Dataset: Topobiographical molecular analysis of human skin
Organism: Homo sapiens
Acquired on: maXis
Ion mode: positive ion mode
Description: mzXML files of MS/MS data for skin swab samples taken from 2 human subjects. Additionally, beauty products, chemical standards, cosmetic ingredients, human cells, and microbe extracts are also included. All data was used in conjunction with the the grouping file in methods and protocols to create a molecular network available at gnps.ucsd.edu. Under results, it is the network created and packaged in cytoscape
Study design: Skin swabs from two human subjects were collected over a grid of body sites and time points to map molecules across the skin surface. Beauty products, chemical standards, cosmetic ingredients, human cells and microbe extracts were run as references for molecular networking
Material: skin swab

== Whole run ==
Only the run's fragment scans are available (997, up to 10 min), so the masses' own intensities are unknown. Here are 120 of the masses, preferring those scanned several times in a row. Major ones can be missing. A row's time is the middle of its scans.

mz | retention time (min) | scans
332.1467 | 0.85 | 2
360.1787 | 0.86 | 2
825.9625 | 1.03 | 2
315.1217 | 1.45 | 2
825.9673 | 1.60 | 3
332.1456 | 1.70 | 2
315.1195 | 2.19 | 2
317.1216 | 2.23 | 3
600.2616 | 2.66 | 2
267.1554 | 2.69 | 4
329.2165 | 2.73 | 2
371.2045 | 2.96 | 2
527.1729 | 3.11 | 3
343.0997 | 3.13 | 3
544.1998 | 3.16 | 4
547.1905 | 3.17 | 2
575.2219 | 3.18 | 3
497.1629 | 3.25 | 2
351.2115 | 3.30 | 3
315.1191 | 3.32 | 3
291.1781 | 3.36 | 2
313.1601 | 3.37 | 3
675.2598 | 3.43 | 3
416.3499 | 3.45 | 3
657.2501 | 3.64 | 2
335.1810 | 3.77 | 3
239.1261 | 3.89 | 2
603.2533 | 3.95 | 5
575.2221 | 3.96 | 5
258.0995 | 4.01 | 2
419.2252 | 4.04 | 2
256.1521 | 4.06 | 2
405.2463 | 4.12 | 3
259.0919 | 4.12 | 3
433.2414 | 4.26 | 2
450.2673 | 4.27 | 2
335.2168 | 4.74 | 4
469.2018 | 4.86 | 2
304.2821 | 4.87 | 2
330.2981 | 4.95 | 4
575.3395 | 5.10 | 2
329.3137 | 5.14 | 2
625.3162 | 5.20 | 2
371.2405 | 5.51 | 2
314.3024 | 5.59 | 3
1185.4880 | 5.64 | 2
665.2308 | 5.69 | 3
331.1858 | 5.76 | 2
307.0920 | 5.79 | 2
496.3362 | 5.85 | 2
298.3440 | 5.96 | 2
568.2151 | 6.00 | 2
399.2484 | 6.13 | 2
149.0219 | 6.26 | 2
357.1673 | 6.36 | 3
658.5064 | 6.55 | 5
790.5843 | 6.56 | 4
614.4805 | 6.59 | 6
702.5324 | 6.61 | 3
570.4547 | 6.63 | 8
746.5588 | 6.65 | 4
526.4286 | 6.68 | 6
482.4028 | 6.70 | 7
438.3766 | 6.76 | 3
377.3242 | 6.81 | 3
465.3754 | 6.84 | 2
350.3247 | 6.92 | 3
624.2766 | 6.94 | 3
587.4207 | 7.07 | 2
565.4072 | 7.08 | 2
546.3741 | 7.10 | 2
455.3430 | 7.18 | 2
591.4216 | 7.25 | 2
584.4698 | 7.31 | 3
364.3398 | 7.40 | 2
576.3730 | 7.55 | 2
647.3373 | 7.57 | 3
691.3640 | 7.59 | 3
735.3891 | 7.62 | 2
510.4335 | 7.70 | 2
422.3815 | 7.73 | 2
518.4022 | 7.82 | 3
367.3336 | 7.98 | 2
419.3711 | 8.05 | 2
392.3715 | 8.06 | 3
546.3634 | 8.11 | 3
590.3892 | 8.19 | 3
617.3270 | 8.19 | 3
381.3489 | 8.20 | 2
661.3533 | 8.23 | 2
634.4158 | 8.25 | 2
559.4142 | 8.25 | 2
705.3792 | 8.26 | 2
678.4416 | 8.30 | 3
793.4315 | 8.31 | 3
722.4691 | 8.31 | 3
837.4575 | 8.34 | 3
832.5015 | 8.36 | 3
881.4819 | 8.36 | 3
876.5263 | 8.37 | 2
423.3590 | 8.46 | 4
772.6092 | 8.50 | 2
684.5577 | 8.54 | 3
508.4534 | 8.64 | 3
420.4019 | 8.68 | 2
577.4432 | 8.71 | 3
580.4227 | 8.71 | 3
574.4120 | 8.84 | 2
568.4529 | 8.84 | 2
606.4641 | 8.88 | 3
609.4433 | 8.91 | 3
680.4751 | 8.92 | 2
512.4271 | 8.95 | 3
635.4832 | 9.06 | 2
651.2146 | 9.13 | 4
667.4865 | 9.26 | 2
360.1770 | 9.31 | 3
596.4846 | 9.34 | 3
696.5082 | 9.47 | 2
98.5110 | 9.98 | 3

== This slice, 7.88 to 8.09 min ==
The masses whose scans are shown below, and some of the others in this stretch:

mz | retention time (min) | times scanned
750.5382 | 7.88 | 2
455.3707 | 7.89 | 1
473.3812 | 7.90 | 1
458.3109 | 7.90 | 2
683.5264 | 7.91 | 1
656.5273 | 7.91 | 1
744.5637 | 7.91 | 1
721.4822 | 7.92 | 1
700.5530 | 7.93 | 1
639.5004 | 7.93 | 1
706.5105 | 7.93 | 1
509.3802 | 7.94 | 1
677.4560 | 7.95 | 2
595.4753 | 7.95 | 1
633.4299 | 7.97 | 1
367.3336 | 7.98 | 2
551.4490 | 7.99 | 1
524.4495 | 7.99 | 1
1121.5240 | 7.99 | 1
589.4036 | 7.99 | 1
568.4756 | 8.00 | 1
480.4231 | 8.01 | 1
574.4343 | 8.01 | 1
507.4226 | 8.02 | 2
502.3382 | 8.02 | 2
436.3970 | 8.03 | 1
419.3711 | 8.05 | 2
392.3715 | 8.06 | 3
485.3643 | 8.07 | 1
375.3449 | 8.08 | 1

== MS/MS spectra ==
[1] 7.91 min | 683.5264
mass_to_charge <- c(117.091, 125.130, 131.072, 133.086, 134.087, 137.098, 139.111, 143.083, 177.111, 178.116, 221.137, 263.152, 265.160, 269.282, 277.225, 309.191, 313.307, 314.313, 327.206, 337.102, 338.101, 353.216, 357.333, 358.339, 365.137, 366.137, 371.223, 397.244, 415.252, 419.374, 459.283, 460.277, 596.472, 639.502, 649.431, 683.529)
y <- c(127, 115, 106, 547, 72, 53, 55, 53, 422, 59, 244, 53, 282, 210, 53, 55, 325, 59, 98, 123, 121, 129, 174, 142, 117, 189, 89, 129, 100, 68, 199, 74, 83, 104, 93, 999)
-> Tentatively CCCCCCCCCCCCCCCCOCCOCCOCCOCCOCCOCCOCCOCCOCCOCCO or a related isomer (C36H74O11, [M+H]+).
Peak formulas, by exact mass:
- 117.091: C6H13O2+
- 125.130: C9H17+
- 133.086: C6H13O3+
- 139.111: C9H15O+
- 177.111: C8H17O4+
- 221.137: C10H21O5+
- 269.282: C18H37O+
- 309.191: C14H29O7+
- 313.307: C20H41O2+
- 353.216: C16H33O8+
- 357.333: C22H45O3+
- 397.244: C18H37O9+
- 415.252: C18H39O10+
- 419.374: C24H51O5+
- 639.502: C34H71O10+ (loss of C2H4O)
- 683.529: C36H75O11+ (precursor)

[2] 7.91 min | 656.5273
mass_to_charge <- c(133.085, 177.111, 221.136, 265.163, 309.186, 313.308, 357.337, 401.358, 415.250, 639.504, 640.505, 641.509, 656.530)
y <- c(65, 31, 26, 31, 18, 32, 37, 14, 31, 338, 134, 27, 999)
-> Likely formula C34H70O10 ([M+NH4]+, ion C34H74NO10+). Likely class: Organooxygen compounds.
Peak formulas, by exact mass:
- 265.163: C12H25O6+
- 313.308: C20H41O2+
- 357.337: C22H45O3+
- 415.250: C18H39O10+
- 639.504: C34H71O10+ (loss of NH3)
- 656.530: C34H74NO10+ (precursor)
Structure candidates for C34H70O10 [M+NH4]+, most likely first:
- CCCCCCCCCCCCCCCCOCCOCCOCCOCCOCCOCCOCCOCCOCCO (0.51)
- not listed (0.49)

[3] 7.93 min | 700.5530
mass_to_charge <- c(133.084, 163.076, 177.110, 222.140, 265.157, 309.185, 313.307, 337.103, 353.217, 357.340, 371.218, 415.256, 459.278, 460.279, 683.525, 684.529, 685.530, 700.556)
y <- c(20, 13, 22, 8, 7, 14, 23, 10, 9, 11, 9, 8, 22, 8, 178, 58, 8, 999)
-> Comes out with scan 1, and the two masses fit one molecule, C36H74O11, as [M+H]+ there and [M+NH4]+ here. Tentatively CCCCCCCCCCCCCCCCOCCOCCOCCOCCOCCOCCOCCOCCOCCOCCO or a related isomer (C36H74O11, [M+NH4]+). Likely class: Organooxygen compounds.
Peak formulas, by exact mass:
- 133.084: C6H13O3+
- 163.076: C10H11O2+
- 177.110: C8H17O4+
- 265.157: C19H21O+
- 309.185: C21H25O2+
- 313.307: C20H41O2+
- 353.217: C16H33O8+
- 415.256: C18H39O10+
- 459.278: C20H43O11+
- 683.525: C36H75O11+ (loss of NH3)
- 700.556: C36H78NO11+ (precursor)
Structure candidates for C36H74O11 [M+NH4]+, most likely first:
- CCCCCCCCCCCCCCCCOCCOCCOCCOCCOCCOCCOCCOCCOCCOCCO (0.41)
- not listed (0.59)

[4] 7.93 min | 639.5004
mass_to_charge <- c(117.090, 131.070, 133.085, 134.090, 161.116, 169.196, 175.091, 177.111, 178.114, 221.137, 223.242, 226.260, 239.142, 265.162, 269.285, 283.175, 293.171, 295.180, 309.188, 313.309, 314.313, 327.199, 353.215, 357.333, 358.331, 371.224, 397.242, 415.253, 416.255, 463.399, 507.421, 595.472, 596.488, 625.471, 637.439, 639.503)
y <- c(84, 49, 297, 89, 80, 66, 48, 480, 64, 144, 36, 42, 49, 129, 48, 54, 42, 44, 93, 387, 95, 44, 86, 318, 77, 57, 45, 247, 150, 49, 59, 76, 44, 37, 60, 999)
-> Comes out with scan 2, and the two masses fit one molecule, C34H70O10, as [M+NH4]+ there and [M+H]+ here. So this ion is probably C34H71O10+.
Peak formulas, by exact mass:
- 117.090: C6H13O2+
- 131.070: C6H11O3+
- 161.116: C8H17O3+
- 169.196: C12H25+
- 223.242: C16H31+
- 239.142: C17H19O+
- 265.162: C12H25O6+
- 269.285: C18H37O+
- 283.175: C12H27O7+
- 293.171: C17H25O4+
- 309.188: C14H29O7+
- 313.309: C20H41O2+
- 327.199: C14H31O8+
- 353.215: C16H33O8+
- 357.333: C22H45O3+
- 371.224: C16H35O9+
- 397.242: C18H37O9+
- 415.253: C18H39O10+
- 463.399: C26H55O6+
- 507.421: C28H59O7+
- 595.472: C32H67O9+ (loss of C2H4O)
- 639.503: C34H71O10+ (precursor)
Structure candidates for C34H70O10 [M+H]+, most likely first:
- CCCCCCCCCCCCCCCCOCCOCCOCCOCCOCCOCCOCCOCCOCCO (0.29)
- CC(C)(C)OCCCCCCCCCCCCCCOCCOCCOCCOCCOCCOCCOCCOCCO (0.04)
- CCCCCCCCCCCCCCCCC(O)COCCOCCOCCOCCOCCOCCOCCOCCO (0.03)
- not listed (0.64)

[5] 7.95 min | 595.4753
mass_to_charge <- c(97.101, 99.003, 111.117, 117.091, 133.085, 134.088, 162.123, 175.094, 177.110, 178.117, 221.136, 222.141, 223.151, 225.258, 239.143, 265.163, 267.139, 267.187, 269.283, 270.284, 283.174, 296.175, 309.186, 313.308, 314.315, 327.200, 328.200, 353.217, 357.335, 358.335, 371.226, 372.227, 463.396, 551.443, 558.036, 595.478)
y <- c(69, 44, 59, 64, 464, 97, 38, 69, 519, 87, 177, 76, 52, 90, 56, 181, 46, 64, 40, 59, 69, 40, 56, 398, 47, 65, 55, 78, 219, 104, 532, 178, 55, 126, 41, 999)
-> Likely formula C32H66O9 ([M+H]+, ion C32H67O9+). Likely class: Organooxygen compounds.
Peak formulas, by exact mass:
- 97.101: C7H13+
- 111.117: C8H15+
- 117.091: C6H13O2+
- 175.094: C8H15O4+
- 223.151: C10H23O5+
- 225.258: C16H33+
- 239.143: C17H19O+
- 265.163: C12H25O6+
- 269.283: C18H37O+
- 283.174: C12H27O7+
- 313.308: C20H41O2+
- 327.200: C14H31O8+
- 353.217: C16H33O8+
- 357.335: C22H45O3+
- 371.226: C16H35O9+
- 463.396: C26H55O6+
- 551.443: C30H63O8+ (loss of C2H4O)
- 595.478: C32H67O9+ (precursor)
Structure candidates for C32H66O9 [M+H]+, most likely first:
- CCCCCCCCCCCCCCCCOCCOCCOCCOCCOCCOCCOCCOCCO (0.45)
- not listed (0.55)

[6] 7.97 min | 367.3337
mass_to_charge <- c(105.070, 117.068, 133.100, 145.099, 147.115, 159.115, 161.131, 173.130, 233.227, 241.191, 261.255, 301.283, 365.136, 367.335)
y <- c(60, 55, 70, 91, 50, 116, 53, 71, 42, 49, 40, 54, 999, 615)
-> Tentative composition C27H43+. A better scan would help confirm this.

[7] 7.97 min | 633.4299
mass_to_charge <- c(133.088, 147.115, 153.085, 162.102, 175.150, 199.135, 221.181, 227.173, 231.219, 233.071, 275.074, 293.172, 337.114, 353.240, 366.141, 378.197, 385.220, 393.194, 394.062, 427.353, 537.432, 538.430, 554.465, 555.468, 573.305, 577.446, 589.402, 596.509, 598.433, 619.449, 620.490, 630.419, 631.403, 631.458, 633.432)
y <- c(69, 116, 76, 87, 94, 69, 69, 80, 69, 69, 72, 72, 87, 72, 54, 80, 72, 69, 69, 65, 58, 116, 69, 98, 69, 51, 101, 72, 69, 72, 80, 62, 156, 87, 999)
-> Appears at about the same time as scan 5, and together they fit one molecule, C32H66O9, as [M+H]+ there and [M+K]+ here. That would make the ion C32H66KO9+.

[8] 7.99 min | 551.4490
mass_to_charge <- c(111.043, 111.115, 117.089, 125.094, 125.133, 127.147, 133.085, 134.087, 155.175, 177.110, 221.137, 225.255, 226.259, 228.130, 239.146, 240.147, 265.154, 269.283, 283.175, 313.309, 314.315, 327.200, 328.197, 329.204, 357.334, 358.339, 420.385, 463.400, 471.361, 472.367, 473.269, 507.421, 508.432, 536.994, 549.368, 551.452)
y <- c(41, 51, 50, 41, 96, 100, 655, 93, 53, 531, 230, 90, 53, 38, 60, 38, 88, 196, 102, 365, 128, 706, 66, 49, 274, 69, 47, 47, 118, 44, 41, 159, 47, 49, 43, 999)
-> Likely formula C30H62O8 ([M+H]+, ion C30H63O8+). Likely class: Organooxygen compounds.
Peak formulas, by exact mass:
- 111.043: C6H7O2+
- 111.115: C8H15+
- 117.089: C6H13O2+
- 125.094: C8H13O+
- 125.133: C9H17+
- 127.147: C9H19+
- 225.255: C16H33+
- 239.146: C10H23O6+
- 269.283: C18H37O+
- 283.175: C12H27O7+
- 313.309: C20H41O2+
- 327.200: C14H31O8+
- 357.334: C22H45O3+
- 463.400: C26H55O6+ (loss of C4H8O2)
- 471.361: C27H51O6+
- 507.421: C28H59O7+ (loss of C2H4O)
- 551.452: C30H63O8+ (precursor)

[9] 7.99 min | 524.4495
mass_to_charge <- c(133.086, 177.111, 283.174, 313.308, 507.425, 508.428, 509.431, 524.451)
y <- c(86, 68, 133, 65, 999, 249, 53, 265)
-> Tentatively CCCCCCCCCCCCCCCCOCCOCCOCCOCCOCCOCCO or a related isomer (C28H58O7, [M+NH4]+). Likely class: Organooxygen compounds.
Peak formulas, by exact mass:
- 283.174: C12H27O7+
- 507.425: C28H59O7+ (loss of NH3)
- 524.451: C28H62NO7+ (precursor)

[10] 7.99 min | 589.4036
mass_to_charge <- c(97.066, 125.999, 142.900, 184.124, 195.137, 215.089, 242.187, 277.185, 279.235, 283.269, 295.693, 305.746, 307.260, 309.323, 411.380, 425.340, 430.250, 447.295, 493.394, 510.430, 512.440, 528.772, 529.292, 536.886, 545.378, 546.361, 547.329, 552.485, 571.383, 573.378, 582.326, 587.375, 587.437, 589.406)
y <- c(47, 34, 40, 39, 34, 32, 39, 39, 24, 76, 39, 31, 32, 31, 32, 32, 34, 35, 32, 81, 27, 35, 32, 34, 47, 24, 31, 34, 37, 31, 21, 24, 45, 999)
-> Elutes with scan 8, and the two masses fit one molecule, C30H62O8, as [M+H]+ there and [M+K]+ here. That would make the ion C30H62KO8+.

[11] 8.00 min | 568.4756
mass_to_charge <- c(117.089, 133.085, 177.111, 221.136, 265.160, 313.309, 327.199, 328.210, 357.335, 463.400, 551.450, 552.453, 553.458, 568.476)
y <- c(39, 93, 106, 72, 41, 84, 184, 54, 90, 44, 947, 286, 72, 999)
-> Comes out with scan 8, and together they fit one molecule, C30H62O8, as [M+H]+ there and [M+NH4]+ here. Tentatively CCCCCCCCCCCCCCCCOCCOCCOCCOCCOCCOCCOCCO or a related isomer (C30H62O8, [M+NH4]+). Likely class: Organooxygen compounds.
Peak formulas, by exact mass:
- 117.089: C6H13O2+
- 327.199: C14H31O8+
- 463.400: C26H55O6+
- 551.450: C30H63O8+ (loss of NH3)
- 568.476: C30H66NO8+ (precursor)

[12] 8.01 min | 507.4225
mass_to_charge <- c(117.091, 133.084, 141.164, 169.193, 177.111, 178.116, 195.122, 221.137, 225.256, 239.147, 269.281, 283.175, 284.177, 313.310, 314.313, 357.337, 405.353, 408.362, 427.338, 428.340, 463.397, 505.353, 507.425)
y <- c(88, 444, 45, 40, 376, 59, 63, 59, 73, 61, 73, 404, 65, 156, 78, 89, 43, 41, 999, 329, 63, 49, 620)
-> Comes out with scan 9, and together they fit one molecule, C28H58O7, as [M+NH4]+ there and [M+H]+ here. The ion is then C28H59O7+.
Peak formulas, by exact mass:
- 117.091: C6H13O2+
- 141.164: C10H21+
- 169.193: C12H25+
- 195.122: C8H19O5+
- 225.256: C16H33+
- 239.147: C10H23O6+
- 269.281: C18H37O+
- 283.175: C12H27O7+
- 313.310: C20H41O2+
- 357.337: C22H45O3+
- 405.353: C23H49O5+
- 427.338: C25H47O5+
- 463.397: C26H55O6+ (loss of C2H4O)
- 507.425: C28H59O7+ (precursor)

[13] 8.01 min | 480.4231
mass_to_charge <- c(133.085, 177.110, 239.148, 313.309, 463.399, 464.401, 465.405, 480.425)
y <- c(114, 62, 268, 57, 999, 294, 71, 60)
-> Tentative composition C26H58NO6+. Another ion of the same compound would help confirm this.
Peak formulas, by exact mass:
- 239.148: C10H23O6+
- 463.399: C26H55O6+ (loss of NH3)
- 480.425: C26H58NO6+ (precursor)

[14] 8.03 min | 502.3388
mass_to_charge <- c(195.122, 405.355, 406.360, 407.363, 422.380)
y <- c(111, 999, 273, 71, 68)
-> Tentatively CCCCCCCCCCCCCCCOCCOCCOCCOCCOS(=O)(=O)O or a related isomer (C23H48O8S, [M+NH4]+).
Peak formulas, by exact mass:
- 195.122: C8H19O5+
- 405.355: C23H49O5+ (loss of H3NO3S)

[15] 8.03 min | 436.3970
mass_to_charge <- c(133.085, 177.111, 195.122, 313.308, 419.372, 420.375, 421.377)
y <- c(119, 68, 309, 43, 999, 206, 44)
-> Tentatively 2-[2-[2-(2-hexadecoxyethoxy)ethoxy]ethoxy]ethanol, CCCCCCCCCCCCCCCCOCCOCCOCCOCCO or a related isomer (C24H50O5, [M+NH4]+). Likely class: Organooxygen compounds.
Peak formulas, by exact mass:
- 195.122: C8H19O5+
- 419.372: C24H51O5+ (loss of NH3)

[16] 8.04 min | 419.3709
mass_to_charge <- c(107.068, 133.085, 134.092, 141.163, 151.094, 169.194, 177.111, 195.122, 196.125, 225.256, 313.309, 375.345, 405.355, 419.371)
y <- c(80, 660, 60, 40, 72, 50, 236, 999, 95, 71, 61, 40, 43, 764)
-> Appears at about the same time as scan 15, and the two masses fit one molecule, C24H50O5, as [M+NH4]+ there and [M+H]+ here. Tentatively 2-[2-[2-(2-hexadecoxyethoxy)ethoxy]ethoxy]ethanol, CCCCCCCCCCCCCCCCOCCOCCOCCOCCO or a related isomer (C24H50O5, [M+H]+).
Peak formulas, by exact mass:
- 107.068: C4H11O3+
- 141.163: C10H21+
- 151.094: C6H15O4+
- 169.194: C12H25+
- 195.122: C8H19O5+
- 225.256: C16H33+
- 313.309: C20H41O2+
- 375.345: C22H47O4+ (loss of C2H4O)
- 405.355: C23H49O5+ (loss of CH2)
- 419.371: C24H51O5+ (precursor)

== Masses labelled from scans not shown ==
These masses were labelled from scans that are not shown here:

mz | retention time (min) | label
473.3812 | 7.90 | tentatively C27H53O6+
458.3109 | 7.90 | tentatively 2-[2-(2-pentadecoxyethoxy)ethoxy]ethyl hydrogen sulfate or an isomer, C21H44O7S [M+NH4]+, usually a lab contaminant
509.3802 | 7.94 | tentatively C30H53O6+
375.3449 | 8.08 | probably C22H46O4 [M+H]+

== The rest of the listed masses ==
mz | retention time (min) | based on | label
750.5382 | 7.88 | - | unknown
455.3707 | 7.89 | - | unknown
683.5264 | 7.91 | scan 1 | tentatively CCCCCCCCCCCCCCCCOCCOCCOCCOCCOCCOCCOCCOCCOCCOCCO or an isomer, C36H74O11 [M+H]+, usually a lab contaminant
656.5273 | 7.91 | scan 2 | probably C34H70O10 [M+NH4]+
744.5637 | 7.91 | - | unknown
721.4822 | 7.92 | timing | probably [M+K]+ of the molecule that gives 683.5264 (C36H74O11), usually a lab contaminant
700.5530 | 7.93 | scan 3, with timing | probably [M+NH4]+ of the molecule that gives 683.5264 (C36H74O11), usually a lab contaminant
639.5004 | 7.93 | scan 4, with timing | probably [M+H]+ of the molecule that gives 656.5273 (C34H70O10)
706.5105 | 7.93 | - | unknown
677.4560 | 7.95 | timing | probably [M+K]+ of the molecule that gives 656.5273 (C34H70O10)
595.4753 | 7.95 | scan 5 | probably C32H66O9 [M+H]+, in a PEG-type series, so probably a contaminant
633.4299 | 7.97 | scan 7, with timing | probably [M+K]+ of the molecule that gives 595.4753 (C32H66O9), in a PEG-type series, so probably a contaminant
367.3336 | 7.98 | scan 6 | tentatively C27H43+
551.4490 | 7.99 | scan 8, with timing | probably [M+H]+ of the molecule that gives 568.4756 (tentatively CCCCCCCCCCCCCCCCOCCOCCOCCOCCOCCOCCOCCO or an isomer), usually a lab contaminant
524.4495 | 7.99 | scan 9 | tentatively CCCCCCCCCCCCCCCCOCCOCCOCCOCCOCCOCCO or an isomer, C28H58O7 [M+NH4]+, usually a lab contaminant
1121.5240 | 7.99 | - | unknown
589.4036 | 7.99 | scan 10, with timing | probably [M+K]+ of the molecule that gives 568.4756 (tentatively CCCCCCCCCCCCCCCCOCCOCCOCCOCCOCCOCCOCCO or an isomer), usually a lab contaminant
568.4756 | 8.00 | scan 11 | tentatively CCCCCCCCCCCCCCCCOCCOCCOCCOCCOCCOCCOCCO or an isomer, C30H62O8 [M+NH4]+, usually a lab contaminant
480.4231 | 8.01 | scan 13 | tentatively C26H58NO6+, in a PEG-type series, so probably a contaminant
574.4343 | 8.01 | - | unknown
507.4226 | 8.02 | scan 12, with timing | probably [M+H]+ of the molecule that gives 524.4495 (tentatively CCCCCCCCCCCCCCCCOCCOCCOCCOCCOCCOCCO or an isomer), usually a lab contaminant
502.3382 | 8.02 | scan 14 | tentatively CCCCCCCCCCCCCCCOCCOCCOCCOCCOS(=O)(=O)O or an isomer, C23H48O8S [M+NH4]+, usually a lab contaminant
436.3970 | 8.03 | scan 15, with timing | probably [M+NH4]+ of the molecule that gives 419.3711 (C24H50O5), usually a lab contaminant
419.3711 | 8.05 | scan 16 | tentatively 2-[2-[2-(2-hexadecoxyethoxy)ethoxy]ethoxy]ethanol or an isomer, C24H50O5 [M+H]+, usually a lab contaminant
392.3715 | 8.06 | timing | probably [M+NH4]+ of the molecule that gives 375.3449 (C22H46O4)
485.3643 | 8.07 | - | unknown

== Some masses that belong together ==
- At 7.91 min, 3 masses probably come from one molecule, tentatively CCCCCCCCCCCCCCCCOCCOCCOCCOCCOCCOCCOCCOCCOCCOCCO or an isomer (C36H74O11), usually a lab contaminant: 683.5264 [M+H]+, 700.5530 [M+NH4]+ and 721.4822 [M+K]+.
- At 7.91 min, 3 masses probably come from one molecule, C34H70O10: 656.5273 [M+NH4]+, 639.5004 [M+H]+ and 677.4560 [M+K]+.
- At 7.95 min, 2 masses probably come from one molecule, C32H66O9, in a PEG-type series, so probably a contaminant: 595.4753 [M+H]+ and 633.4299 [M+K]+.
- At 7.99 min, 2 masses probably come from one molecule, tentatively CCCCCCCCCCCCCCCCOCCOCCOCCOCCOCCOCCO or an isomer (C28H58O7), usually a lab contaminant: 524.4495 [M+NH4]+ and 507.4226 [M+H]+.
- At 8.00 min, 3 masses probably come from one molecule, tentatively CCCCCCCCCCCCCCCCOCCOCCOCCOCCOCCOCCOCCO or an isomer (C30H62O8), usually a lab contaminant: 568.4756 [M+NH4]+, 551.4490 [M+H]+ and 589.4036 [M+K]+.
- At 8.05 min, 2 masses probably come from one molecule, tentatively 2-[2-[2-(2-hexadecoxyethoxy)ethoxy]ethoxy]ethanol or an isomer (C24H50O5), usually a lab contaminant: 419.3711 [M+H]+ and 436.3970 [M+NH4]+.
- At 8.08 min, 2 masses probably come from one molecule, C22H46O4: 375.3449 [M+H]+ and 392.3715 [M+NH4]+.